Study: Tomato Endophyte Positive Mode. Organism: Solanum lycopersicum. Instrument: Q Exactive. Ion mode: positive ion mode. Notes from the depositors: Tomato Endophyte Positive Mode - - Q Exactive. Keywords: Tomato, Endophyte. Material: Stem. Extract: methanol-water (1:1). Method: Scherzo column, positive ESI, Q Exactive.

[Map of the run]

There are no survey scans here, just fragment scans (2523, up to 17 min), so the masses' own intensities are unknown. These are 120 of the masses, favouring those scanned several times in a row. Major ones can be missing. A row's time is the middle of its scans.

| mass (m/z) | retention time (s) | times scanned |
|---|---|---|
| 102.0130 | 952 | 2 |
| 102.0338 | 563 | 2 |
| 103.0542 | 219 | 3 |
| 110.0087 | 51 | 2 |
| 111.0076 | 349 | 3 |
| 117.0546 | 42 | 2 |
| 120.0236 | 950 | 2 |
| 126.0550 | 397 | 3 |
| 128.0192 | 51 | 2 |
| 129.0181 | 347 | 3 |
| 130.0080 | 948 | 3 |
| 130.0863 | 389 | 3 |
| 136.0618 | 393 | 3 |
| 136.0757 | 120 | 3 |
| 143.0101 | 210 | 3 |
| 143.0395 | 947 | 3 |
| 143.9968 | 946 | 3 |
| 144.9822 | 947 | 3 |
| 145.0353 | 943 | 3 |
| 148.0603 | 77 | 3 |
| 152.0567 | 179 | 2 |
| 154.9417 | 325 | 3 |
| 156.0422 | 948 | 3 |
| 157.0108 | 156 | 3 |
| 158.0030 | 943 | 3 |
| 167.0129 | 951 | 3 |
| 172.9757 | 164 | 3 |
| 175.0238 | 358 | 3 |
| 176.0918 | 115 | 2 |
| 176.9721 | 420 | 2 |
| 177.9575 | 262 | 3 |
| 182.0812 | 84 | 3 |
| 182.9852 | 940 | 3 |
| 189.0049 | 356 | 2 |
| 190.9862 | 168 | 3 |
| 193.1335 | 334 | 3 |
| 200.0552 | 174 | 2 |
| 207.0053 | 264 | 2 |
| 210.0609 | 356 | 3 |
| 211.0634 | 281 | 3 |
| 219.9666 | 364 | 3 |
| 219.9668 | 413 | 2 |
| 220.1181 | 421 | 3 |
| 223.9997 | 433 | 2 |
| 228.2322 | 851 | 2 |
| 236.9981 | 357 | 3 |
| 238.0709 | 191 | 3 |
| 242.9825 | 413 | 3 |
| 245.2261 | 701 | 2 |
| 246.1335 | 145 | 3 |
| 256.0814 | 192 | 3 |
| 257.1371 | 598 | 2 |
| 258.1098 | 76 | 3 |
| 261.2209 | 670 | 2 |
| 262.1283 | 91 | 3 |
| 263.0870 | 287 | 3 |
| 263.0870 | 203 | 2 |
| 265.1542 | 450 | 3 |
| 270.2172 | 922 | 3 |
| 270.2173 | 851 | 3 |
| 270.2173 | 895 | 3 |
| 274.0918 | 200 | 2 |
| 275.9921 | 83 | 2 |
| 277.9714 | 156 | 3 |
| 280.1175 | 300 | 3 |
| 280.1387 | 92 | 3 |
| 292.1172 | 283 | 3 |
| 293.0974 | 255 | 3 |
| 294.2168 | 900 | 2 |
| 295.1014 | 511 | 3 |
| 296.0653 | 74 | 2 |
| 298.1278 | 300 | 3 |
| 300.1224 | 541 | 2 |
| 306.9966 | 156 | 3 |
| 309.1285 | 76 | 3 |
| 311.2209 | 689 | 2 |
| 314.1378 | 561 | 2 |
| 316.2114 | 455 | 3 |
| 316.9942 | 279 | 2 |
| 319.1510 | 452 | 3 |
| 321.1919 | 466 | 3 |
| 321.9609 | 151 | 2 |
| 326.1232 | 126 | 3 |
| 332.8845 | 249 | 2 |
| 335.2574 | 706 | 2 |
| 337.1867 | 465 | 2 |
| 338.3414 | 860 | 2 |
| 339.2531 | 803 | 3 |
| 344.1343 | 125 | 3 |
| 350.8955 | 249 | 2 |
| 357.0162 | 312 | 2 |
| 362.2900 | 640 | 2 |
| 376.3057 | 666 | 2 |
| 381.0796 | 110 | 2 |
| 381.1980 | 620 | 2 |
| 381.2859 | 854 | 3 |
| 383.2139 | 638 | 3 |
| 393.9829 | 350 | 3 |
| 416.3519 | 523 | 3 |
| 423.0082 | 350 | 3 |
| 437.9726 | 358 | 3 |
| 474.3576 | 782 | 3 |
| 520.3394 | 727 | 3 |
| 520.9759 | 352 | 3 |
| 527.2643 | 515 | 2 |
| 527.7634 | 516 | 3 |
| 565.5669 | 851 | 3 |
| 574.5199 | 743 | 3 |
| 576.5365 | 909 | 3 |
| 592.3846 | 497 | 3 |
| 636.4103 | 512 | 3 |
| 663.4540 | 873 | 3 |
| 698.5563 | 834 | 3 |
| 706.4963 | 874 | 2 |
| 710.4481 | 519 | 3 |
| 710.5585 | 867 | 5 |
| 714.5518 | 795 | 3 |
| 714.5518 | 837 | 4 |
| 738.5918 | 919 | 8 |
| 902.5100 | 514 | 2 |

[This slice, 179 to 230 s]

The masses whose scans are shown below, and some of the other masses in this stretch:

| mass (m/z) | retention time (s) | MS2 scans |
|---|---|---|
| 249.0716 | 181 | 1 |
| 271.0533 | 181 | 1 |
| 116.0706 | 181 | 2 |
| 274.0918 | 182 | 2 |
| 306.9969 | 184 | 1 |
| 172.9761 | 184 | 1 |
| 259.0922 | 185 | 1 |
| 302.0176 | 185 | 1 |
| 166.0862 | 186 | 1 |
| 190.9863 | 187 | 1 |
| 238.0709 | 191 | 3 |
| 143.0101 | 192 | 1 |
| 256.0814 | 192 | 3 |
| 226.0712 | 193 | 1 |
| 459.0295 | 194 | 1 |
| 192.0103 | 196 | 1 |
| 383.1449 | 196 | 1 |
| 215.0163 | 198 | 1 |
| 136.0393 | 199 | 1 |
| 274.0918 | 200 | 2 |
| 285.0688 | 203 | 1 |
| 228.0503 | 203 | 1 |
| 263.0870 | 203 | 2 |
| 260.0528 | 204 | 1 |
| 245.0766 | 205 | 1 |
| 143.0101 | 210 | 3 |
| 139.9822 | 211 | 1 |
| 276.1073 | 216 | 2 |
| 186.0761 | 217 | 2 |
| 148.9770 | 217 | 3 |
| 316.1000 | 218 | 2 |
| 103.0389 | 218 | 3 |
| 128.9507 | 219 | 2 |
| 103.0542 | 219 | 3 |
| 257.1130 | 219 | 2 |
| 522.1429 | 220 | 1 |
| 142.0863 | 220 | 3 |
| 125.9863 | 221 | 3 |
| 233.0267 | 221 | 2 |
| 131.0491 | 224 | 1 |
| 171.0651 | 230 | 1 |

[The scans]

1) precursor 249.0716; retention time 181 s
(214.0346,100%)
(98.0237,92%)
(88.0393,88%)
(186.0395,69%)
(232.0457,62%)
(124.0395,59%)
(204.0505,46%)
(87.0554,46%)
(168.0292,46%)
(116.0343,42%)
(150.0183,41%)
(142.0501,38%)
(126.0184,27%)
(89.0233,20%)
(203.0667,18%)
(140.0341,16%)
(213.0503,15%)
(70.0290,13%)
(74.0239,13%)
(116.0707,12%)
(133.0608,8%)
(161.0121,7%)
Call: C8H13N2O7+; most likely C8H12N2O7 as [M+H]+. No structure assigned. (p = 1.00). Class: Carboxylic acids and derivatives.
Ranked candidates for C8H12N2O7 [M+H]+:
  20% NC(=O)CC(NC(=O)C(O)CC(=O)O)C(=O)O (in silico)
  6% Aspartyl-Aspartate, NC(CC(=O)O)C(=O)NC(CC(=O)O)C(=O)O
  74% none of these
Assigned peaks:
  70.0290: C3H4NO+
  74.0239: C2H4NO2+
  87.0554: C3H7N2O+
  88.0393: C3H6NO2+
  89.0233: C3H5O3+
  98.0237: C4H4NO2+
  116.0343: C4H6NO3+
  116.0707: C5H10NO2+
  124.0395: C6H6NO2+
  126.0184: C5H4NO3+
  133.0608: C4H9N2O3+
  140.0341: C6H6NO3+
  142.0501: C6H8NO3+
  150.0183: C7H4NO3+
  168.0292: C7H6NO4+
  186.0395: C7H8NO5+ (CH5NO2 lost)
  203.0667: C7H11N2O5+ (CH2O2 lost)
  204.0505: C7H10NO6+ (CH3NO lost)
  213.0503: C8H9N2O5+ (2 H2O lost)
  214.0346: C8H8NO6+ (H2O + NH3 lost)
  232.0457: C8H10NO7+ (NH3 lost)

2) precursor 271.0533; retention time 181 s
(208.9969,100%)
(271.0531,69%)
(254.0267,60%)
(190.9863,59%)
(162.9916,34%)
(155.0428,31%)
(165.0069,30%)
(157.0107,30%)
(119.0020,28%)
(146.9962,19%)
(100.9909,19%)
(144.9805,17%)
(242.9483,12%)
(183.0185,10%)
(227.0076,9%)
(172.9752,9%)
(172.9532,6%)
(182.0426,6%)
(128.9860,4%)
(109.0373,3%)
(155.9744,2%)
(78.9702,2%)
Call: Comes out with scan 1, and together they fit one molecule, C8H12N2O7, as [M+H]+ there and [M+Na]+ here. That would make the ion C8H12N2NaO7+.

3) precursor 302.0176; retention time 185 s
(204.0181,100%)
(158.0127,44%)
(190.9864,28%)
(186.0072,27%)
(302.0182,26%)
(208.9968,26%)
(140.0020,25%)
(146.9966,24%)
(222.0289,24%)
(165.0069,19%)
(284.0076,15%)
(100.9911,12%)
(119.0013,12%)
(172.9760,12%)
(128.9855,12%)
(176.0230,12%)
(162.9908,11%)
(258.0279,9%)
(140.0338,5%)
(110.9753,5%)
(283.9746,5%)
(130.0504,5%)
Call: Reads as metal adduct ion. (p = 0.73)

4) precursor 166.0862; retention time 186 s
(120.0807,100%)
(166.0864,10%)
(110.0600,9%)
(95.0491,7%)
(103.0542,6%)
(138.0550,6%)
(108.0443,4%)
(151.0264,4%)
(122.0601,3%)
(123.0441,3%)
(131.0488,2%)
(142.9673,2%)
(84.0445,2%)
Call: Ion formula C9H12NO2+; adduct and structure open. (p = 1.00). Class: Carboxylic acids and derivatives.
Assigned peaks:
  95.0491: C6H7O+ (C3H5NO lost)
  103.0542: C8H7+ (CH5NO2 lost)
  108.0443: C6H6NO+ (C3H6O lost)
  110.0600: C6H8NO+ (C3H4O lost)
  120.0807: C8H10N+ (CH2O2 lost)
  138.0550: C7H8NO2+ (C2H4 lost)
  166.0864: precursor

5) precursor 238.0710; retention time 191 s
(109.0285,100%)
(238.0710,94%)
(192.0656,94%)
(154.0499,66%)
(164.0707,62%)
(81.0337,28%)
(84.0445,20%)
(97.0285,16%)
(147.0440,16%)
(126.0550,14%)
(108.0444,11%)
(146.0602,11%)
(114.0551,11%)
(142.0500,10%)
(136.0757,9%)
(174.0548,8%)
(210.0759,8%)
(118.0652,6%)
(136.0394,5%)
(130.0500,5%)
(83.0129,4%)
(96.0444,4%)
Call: C11H12NO5+; most likely C11H11NO5 as [M+H]+. No structure assigned. (p = 0.80). Class: Carboxylic acids and derivatives.
Ranked candidates for C11H11NO5 [M+H]+:
  38% O=C(CN1C(=O)CCC1C(=O)O)c1ccco1
  62% none of these
Assigned peaks:
  81.0337: C5H5O+
  84.0445: C4H6NO+
  97.0285: C5H5O2+
  108.0444: C6H6NO+
  109.0285: C6H5O2+
  114.0551: C5H8NO2+
  118.0652: C8H8N+
  126.0550: C6H8NO2+
  130.0500: C5H8NO3+
  136.0394: C7H6NO2+
  136.0757: C8H10NO+
  142.0500: C6H8NO3+ (C5H4O2 lost)
  146.0602: C9H8NO+ (C2H4O4 lost)
  147.0440: C9H7O2+ (C2H5NO3 lost)
  154.0499: C7H8NO3+ (C4H4O2 lost)
  164.0707: C9H10NO2+ (C2H2O3 lost)
  174.0548: C10H8NO2+ (CH2O2 + H2O lost)
  192.0656: C10H10NO3+ (CH2O2 lost)
  210.0759: C10H12NO4+ (CO lost)
  238.0710: precursor

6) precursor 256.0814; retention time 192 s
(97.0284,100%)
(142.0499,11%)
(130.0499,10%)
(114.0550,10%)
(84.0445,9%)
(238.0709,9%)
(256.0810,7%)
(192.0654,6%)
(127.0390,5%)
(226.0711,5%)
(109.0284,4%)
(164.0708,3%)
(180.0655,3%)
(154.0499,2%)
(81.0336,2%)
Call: Ion formula C11H14NO6+; adduct and structure open. (p = 0.99). Class: Carboxylic acids and derivatives.
Assigned peaks:
  84.0445: C4H6NO+
  97.0284: C5H5O2+
  114.0550: C5H8NO2+
  127.0390: C6H7O3+
  130.0499: C5H8NO3+
  142.0499: C6H8NO3+
  192.0654: C10H10NO3+ (CH2O2 + H2O lost)
  226.0711: C10H12NO5+ (CH2O lost)
  238.0709: C11H12NO5+ (H2O lost)
  256.0810: precursor

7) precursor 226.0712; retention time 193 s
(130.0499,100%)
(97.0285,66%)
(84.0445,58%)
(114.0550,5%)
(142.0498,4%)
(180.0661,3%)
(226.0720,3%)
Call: Ion formula C10H12NO5+; adduct and structure open. (p = 1.00). Class: Carboxylic acids and derivatives.
Assigned peaks:
  84.0445: C4H6NO+
  97.0285: C5H5O2+
  114.0550: C5H8NO2+
  130.0499: C5H8NO3+ (C5H4O2 lost)
  142.0498: C6H8NO3+ (C4H4O2 lost)
  226.0720: precursor

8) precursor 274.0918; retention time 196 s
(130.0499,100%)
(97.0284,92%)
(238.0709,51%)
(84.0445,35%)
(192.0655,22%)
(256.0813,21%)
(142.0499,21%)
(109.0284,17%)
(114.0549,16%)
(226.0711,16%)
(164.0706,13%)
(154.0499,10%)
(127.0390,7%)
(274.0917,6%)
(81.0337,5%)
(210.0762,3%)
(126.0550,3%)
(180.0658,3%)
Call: Ion formula C11H16NO7+; adduct and structure open. (p = 0.99). Class: Carboxylic acids and derivatives.
Ranked candidates for C11H17NO8 [M+H-H2O]+:
  12% N-Fructosyl pyroglutamate, O=C(O)C1CCC(=O)N1CC1(O)OC(CO)C(O)C1O
  7% O=C(O)C1CCC(=O)N1CC1(O)OCC(O)C(O)C1O
  4% O=C(CN1C(=O)CCC1C(=O)O)C(O)C(O)C(O)CO
  77% none of these
Assigned peaks:
  81.0337: C5H5O+
  84.0445: C4H6NO+
  97.0284: C5H5O2+
  109.0284: C6H5O2+
  114.0549: C5H8NO2+
  127.0390: C6H7O3+
  130.0499: C5H8NO3+
  142.0499: C6H8NO3+
  154.0499: C7H8NO3+
  164.0706: C9H10NO2+
  192.0655: C10H10NO3+
  226.0711: C10H12NO5+ (CH4O2 lost)
  238.0709: C11H12NO5+ (2 H2O lost)
  256.0813: C11H14NO6+ (H2O lost)
  274.0917: precursor

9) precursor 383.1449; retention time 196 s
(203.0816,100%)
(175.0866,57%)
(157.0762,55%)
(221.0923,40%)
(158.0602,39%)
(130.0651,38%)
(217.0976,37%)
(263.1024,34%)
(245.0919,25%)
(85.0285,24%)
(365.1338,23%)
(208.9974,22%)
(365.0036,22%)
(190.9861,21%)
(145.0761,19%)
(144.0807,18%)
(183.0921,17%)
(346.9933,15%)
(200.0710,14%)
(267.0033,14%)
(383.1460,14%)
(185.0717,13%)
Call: C17H23N2O8+; most likely C17H22N2O8 as [M+H]+. No structure assigned. (p = 0.91).
Assigned peaks:
  85.0285: C4H5O2+
  130.0651: C9H8N+
  144.0807: C10H10N+
  145.0761: C9H9N2+
  157.0762: C10H9N2+
  158.0602: C10H8NO+
  175.0866: C10H11N2O+
  183.0921: C12H11N2+
  185.0717: C11H9N2O+
  200.0710: C12H10NO2+
  203.0816: C11H11N2O2+
  217.0976: C12H13N2O2+
  221.0923: C11H13N2O3+
  245.0919: C13H13N2O3+
  263.1024: C13H15N2O4+
  365.1338: C17H21N2O7+ (H2O lost)
  383.1460: precursor

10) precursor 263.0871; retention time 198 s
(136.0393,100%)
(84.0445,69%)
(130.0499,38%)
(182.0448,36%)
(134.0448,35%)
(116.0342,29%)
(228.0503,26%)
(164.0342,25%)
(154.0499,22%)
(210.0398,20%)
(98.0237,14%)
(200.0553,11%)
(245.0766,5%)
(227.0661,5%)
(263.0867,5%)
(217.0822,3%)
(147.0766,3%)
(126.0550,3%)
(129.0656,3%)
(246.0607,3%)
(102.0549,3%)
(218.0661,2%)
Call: C9H15N2O7+; most likely C9H14N2O7 as [M+H]+. No structure assigned. (p = 0.99). Class: Carboxylic acids and derivatives.
Ranked candidates for C9H14N2O7 [M+H]+:
  16% NC(=O)CCC(NC(=O)C(O)CC(=O)O)C(=O)O (in silico)
  7% NC(CCC(=O)O)C(=O)NC(CC(=O)O)C(=O)O
  77% none of these
Assigned peaks:
  84.0445: C4H6NO+
  98.0237: C4H4NO2+
  116.0342: C4H6NO3+
  130.0499: C5H8NO3+
  134.0448: C4H8NO4+
  136.0393: C7H6NO2+
  154.0499: C7H8NO3+
  164.0342: C8H6NO3+
  182.0448: C8H8NO4+
  200.0553: C8H10NO5+ (CH5NO2 lost)
  210.0398: C9H8NO5+ (2 H2O + NH3 lost)
  227.0661: C9H11N2O5+ (2 H2O lost)
  228.0503: C9H10NO6+ (H2O + NH3 lost)
  245.0766: C9H13N2O6+ (H2O lost)
  263.0867: precursor

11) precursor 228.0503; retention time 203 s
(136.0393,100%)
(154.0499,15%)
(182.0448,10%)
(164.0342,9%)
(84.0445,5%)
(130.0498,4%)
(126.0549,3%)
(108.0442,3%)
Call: C9H10NO6+; most likely C9H9NO6 as [M+H]+. No structure assigned. (p = 0.96).
Ranked candidates for C9H9NO6 [M+H]+:
  42% 2-(2,5-dioxopyrrol-1-yl)pentanedioic acid, O=C(O)CCC(C(=O)O)N1C(=O)C=CC1=O
  3% NC(CC(C=C=O)=CC(=O)C(=O)O)C(=O)O (in silico)
  55% none of these
Assigned peaks:
  84.0445: C4H6NO+
  130.0498: C5H8NO3+ (C4H2O3 lost)
  136.0393: C7H6NO2+ (C2H4O4 lost)
  154.0499: C7H8NO3+ (C2H2O3 lost)
  164.0342: C8H6NO3+ (CH2O2 + H2O lost)
  182.0448: C8H8NO4+ (CH2O2 lost)

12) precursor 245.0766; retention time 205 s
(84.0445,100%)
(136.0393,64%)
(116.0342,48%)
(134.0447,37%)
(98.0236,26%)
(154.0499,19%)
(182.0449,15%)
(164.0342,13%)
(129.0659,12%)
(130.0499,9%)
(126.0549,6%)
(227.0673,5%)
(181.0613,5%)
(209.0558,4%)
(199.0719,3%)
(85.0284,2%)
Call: Elutes with scan 10, and together they fit one molecule, C9H14N2O7, as [M+H]+ there and [M+H-H2O]+ here. So this ion is probably C9H13N2O6+.
Assigned peaks:
  84.0445: C4H6NO+
  98.0236: C4H4NO2+
  116.0342: C4H6NO3+
  126.0549: C6H8NO2+
  129.0659: C5H9N2O2+
  130.0499: C5H8NO3+
  134.0447: C4H8NO4+
  136.0393: C7H6NO2+
  154.0499: C7H8NO3+ (C2H5NO3 lost)
  164.0342: C8H6NO3+
  181.0613: C8H9N2O3+ (CH2O2 + H2O lost)
  182.0449: C8H8NO4+ (CH5NO2 lost)
  209.0558: C9H9N2O4+ (2 H2O lost)
  227.0673: C9H11N2O5+ (H2O lost)

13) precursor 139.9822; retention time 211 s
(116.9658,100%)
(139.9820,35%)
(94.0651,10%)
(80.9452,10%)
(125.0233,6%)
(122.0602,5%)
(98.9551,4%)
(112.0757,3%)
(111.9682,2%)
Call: Reads as inorganic or metal-containing ion. (p = 0.80)

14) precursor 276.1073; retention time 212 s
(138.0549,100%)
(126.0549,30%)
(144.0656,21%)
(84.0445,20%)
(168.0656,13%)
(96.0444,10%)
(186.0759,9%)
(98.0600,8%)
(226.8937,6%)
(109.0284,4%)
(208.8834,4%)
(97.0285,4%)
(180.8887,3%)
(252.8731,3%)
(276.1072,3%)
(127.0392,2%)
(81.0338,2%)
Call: Ion formula C11H18NO7+; adduct and structure open. (p = 1.00). Class: Organooxygen compounds.
Assigned peaks:
  84.0445: C4H6NO+
  96.0444: C5H6NO+
  98.0600: C5H8NO+
  109.0284: C6H5O2+
  126.0549: C6H8NO2+
  138.0549: C7H8NO2+
  144.0656: C6H10NO3+
  168.0656: C8H10NO3+
  186.0759: C8H12NO4+ (C3H6O3 lost)
  276.1072: precursor

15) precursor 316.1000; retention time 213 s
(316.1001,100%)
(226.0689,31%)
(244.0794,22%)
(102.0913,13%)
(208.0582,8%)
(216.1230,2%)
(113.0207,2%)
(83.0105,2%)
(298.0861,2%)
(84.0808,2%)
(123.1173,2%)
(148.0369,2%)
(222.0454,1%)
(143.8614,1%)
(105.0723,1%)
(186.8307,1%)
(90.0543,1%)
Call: C11H19NNaO8+; most likely C11H19NO8 as [M+Na]+. No structure assigned. (p = 0.89).
Ranked candidates for C11H19NO8 [M+Na]+:
  36% N-Acetylmuramic Acid, CC(=O)NC1C(O)OC(CO)C(O)C1OC(C)C(=O)O
  64% none of these
Assigned peaks:
  83.0105: C2H4NaO2+
  84.0808: C5H10N+
  102.0913: C5H12NO+
  113.0207: C3H6NaO3+
  123.1173: C9H15+
  148.0369: C6H7NNaO2+
  208.0582: C8H11NNaO4+
  226.0689: C8H13NNaO5+ (C3H6O3 lost)
  244.0794: C8H15NNaO6+ (C3H4O2 lost)
  316.1001: precursor

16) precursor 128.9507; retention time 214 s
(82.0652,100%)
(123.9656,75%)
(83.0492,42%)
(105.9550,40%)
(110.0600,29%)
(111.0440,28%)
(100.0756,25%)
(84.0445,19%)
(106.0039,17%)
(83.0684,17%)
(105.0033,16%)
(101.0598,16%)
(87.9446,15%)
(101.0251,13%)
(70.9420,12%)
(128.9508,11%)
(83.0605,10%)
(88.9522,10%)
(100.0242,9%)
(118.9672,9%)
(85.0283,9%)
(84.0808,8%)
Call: Not annotated.

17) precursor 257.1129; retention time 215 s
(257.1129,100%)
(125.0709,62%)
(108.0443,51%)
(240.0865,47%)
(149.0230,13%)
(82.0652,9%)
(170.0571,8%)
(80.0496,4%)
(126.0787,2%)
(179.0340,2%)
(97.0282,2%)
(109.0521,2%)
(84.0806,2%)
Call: [M+H]+ of C11H16N2O5; best candidate, uncertain: 1-(beta-Ribofuranosyl)-1,4-dihydronicotinamide, NC(=O)C1=CN(C2OC(CO)C(O)C2O)C=CC1. (p = 0.58).
Ranked candidates for C11H16N2O5 [M+H]+:
  58% 1-(beta-Ribofuranosyl)-1,4-dihydronicotinamide, NC(=O)C1=CN(C2OC(CO)C(O)C2O)C=CC1
  3% NC(=O)C1=CN(C2(O)COC(CO)C2O)C=CC1
  39% none of these
Assigned peaks:
  80.0496: C5H6N+
  82.0652: C5H8N+
  108.0443: C6H6NO+
  125.0709: C6H9N2O+
  149.0230: C8H5O3+
  170.0571: C8H10O4+•
  240.0865: C11H14NO5+ (NH3 lost)
  257.1129: precursor

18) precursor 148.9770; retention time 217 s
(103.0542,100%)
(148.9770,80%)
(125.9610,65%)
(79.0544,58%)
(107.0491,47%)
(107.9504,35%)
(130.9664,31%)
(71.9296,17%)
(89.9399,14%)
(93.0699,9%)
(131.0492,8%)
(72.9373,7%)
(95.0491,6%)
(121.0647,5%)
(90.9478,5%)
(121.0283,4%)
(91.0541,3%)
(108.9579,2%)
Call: Likely iron adduct ion: FeC2H7NO3+. (p = 0.97)

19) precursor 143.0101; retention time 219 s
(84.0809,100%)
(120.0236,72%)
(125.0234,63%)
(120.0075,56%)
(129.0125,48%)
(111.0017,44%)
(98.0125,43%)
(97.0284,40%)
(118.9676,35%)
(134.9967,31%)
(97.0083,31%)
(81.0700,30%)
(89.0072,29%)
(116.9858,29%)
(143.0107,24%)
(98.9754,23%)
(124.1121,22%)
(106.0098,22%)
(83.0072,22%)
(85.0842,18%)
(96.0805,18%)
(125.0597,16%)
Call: No annotation.

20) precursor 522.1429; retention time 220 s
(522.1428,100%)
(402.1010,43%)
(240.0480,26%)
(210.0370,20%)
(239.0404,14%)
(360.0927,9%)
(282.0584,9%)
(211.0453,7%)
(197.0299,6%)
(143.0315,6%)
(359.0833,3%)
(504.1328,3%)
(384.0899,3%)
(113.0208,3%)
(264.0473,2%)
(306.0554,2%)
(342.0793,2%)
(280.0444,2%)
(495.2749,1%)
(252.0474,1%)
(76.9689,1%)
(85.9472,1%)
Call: Formula candidates: C24H28NO10S+ 0.45.

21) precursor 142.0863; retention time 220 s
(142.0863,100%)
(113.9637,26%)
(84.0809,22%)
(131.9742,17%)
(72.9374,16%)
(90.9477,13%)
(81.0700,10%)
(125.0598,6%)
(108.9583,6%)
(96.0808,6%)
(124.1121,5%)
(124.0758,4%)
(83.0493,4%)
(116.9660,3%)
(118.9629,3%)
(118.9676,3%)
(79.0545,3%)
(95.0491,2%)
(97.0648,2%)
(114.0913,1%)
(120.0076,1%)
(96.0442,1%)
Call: Best ion formula, uncertain: C7H12NO2+.

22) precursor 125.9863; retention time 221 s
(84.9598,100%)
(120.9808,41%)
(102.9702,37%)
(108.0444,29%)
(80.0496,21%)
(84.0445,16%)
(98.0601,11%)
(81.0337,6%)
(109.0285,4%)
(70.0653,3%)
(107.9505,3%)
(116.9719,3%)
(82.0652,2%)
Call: Likely calcium adduct ion: CaC3H4NO2+. (p = 0.65)

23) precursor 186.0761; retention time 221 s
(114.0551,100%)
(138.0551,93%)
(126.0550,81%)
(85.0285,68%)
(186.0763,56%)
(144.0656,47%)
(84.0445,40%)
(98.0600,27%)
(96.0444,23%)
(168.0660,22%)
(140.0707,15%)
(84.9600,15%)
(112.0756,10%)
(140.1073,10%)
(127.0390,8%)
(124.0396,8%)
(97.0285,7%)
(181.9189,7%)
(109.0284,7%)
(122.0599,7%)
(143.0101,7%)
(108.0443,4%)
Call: Ion formula C8H12NO4+; adduct and structure open. (p = 1.00).
Assigned peaks:
  84.0445: C4H6NO+
  85.0285: C4H5O2+
  96.0444: C5H6NO+ (C3H6O3 lost)
  97.0285: C5H5O2+ (C3H7NO2 lost)
  98.0600: C5H8NO+ (C3H4O3 lost)
  109.0284: C6H5O2+ (C2H7NO2 lost)
  112.0756: C6H10NO+ (C2H2O3 lost)
  114.0551: C5H8NO2+ (C3H4O2 lost)
  122.0599: C7H8NO+ (CH2O2 + H2O lost)
  124.0396: C6H6NO2+ (C2H6O2 lost)
  126.0550: C6H8NO2+ (C2H4O2 lost)
  127.0390: C6H7O3+ (C2H5NO lost)
  138.0551: C7H8NO2+ (CH4O2 lost)
  140.0707: C7H10NO2+ (CH2O2 lost)
  144.0656: C6H10NO3+ (C2H2O lost)
  168.0660: C8H10NO3+ (H2O lost)
  186.0763: precursor

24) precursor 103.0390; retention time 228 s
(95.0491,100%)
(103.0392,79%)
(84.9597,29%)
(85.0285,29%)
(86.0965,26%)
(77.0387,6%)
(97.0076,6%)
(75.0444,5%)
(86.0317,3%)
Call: Precursor loses H2O to 85.0285. Small ions: 85.0285 C4H5O2+.

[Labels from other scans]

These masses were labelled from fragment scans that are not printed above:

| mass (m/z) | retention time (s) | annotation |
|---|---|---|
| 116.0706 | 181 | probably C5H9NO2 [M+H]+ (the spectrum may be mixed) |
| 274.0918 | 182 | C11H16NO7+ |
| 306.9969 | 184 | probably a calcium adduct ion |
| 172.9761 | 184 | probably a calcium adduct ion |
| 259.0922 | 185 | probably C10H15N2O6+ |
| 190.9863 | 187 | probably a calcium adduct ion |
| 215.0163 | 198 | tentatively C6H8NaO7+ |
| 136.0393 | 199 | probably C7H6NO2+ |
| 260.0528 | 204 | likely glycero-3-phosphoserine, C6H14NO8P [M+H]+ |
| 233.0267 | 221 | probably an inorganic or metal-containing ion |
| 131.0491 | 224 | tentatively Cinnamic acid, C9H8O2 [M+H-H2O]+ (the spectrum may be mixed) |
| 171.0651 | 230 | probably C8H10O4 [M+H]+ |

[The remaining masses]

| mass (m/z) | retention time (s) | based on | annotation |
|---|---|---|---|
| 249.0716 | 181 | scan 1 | probably C8H12N2O7 [M+H]+ |
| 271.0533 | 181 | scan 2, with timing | probably [M+Na]+ of the molecule that gives 249.0716 (C8H12N2O7) |
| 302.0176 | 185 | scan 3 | probably a metal adduct ion |
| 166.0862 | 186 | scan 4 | C9H12NO2+ |
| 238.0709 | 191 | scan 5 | probably C11H11NO5 [M+H]+ |
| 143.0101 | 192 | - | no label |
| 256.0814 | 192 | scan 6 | C11H14NO6+ |
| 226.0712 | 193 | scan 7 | C10H12NO5+ |
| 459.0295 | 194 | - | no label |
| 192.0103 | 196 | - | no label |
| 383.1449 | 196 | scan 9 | probably C17H22N2O8 [M+H]+ |
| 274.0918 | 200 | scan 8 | C11H16NO7+ |
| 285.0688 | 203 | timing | probably [M+Na]+ of the molecule that gives 263.0870 (C9H14N2O7) |
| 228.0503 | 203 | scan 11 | probably C9H9NO6 [M+H]+ |
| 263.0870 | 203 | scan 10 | probably C9H14N2O7 [M+H]+ |
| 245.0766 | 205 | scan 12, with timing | probably [M+NH4]+ of the molecule that gives 228.0503 (C9H9NO6) |
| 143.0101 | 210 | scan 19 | no label |
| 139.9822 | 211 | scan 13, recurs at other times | probably an inorganic or metal-containing ion (perhaps background, or a peak's tail) |
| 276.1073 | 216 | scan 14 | C11H18NO7+ |
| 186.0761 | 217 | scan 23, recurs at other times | C8H12NO4+ (perhaps background, or a peak's tail) |
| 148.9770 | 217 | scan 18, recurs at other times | probably an iron adduct ion (perhaps background, or a peak's tail) |
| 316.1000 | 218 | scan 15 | probably C11H19NO8 [M+Na]+ |
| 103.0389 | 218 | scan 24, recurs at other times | no label (perhaps background, or a peak's tail) |
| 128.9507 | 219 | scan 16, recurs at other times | no label (perhaps background, or a peak's tail) |
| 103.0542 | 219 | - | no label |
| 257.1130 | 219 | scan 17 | tentatively 1-(beta-Ribofuranosyl)-1,4-dihydronicotinamide, C11H16N2O5 [M+H]+ |
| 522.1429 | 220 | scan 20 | no label |
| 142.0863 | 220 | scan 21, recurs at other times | tentatively C7H12NO2+ (perhaps background, or a peak's tail) |
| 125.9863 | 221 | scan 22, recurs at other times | probably a calcium adduct ion (perhaps background, or a peak's tail) |

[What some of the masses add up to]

- At 181 s, 2 masses probably come from one molecule, C8H12N2O7: 249.0716 [M+H]+ and 271.0533 [M+Na]+.
- At 203 s, 2 masses probably come from one molecule, C9H9NO6: 228.0503 [M+H]+ and 245.0766 [M+NH4]+.
- At 203 s, 2 masses probably come from one molecule, C9H14N2O7: 263.0870 [M+H]+ and 285.0688 [M+Na]+.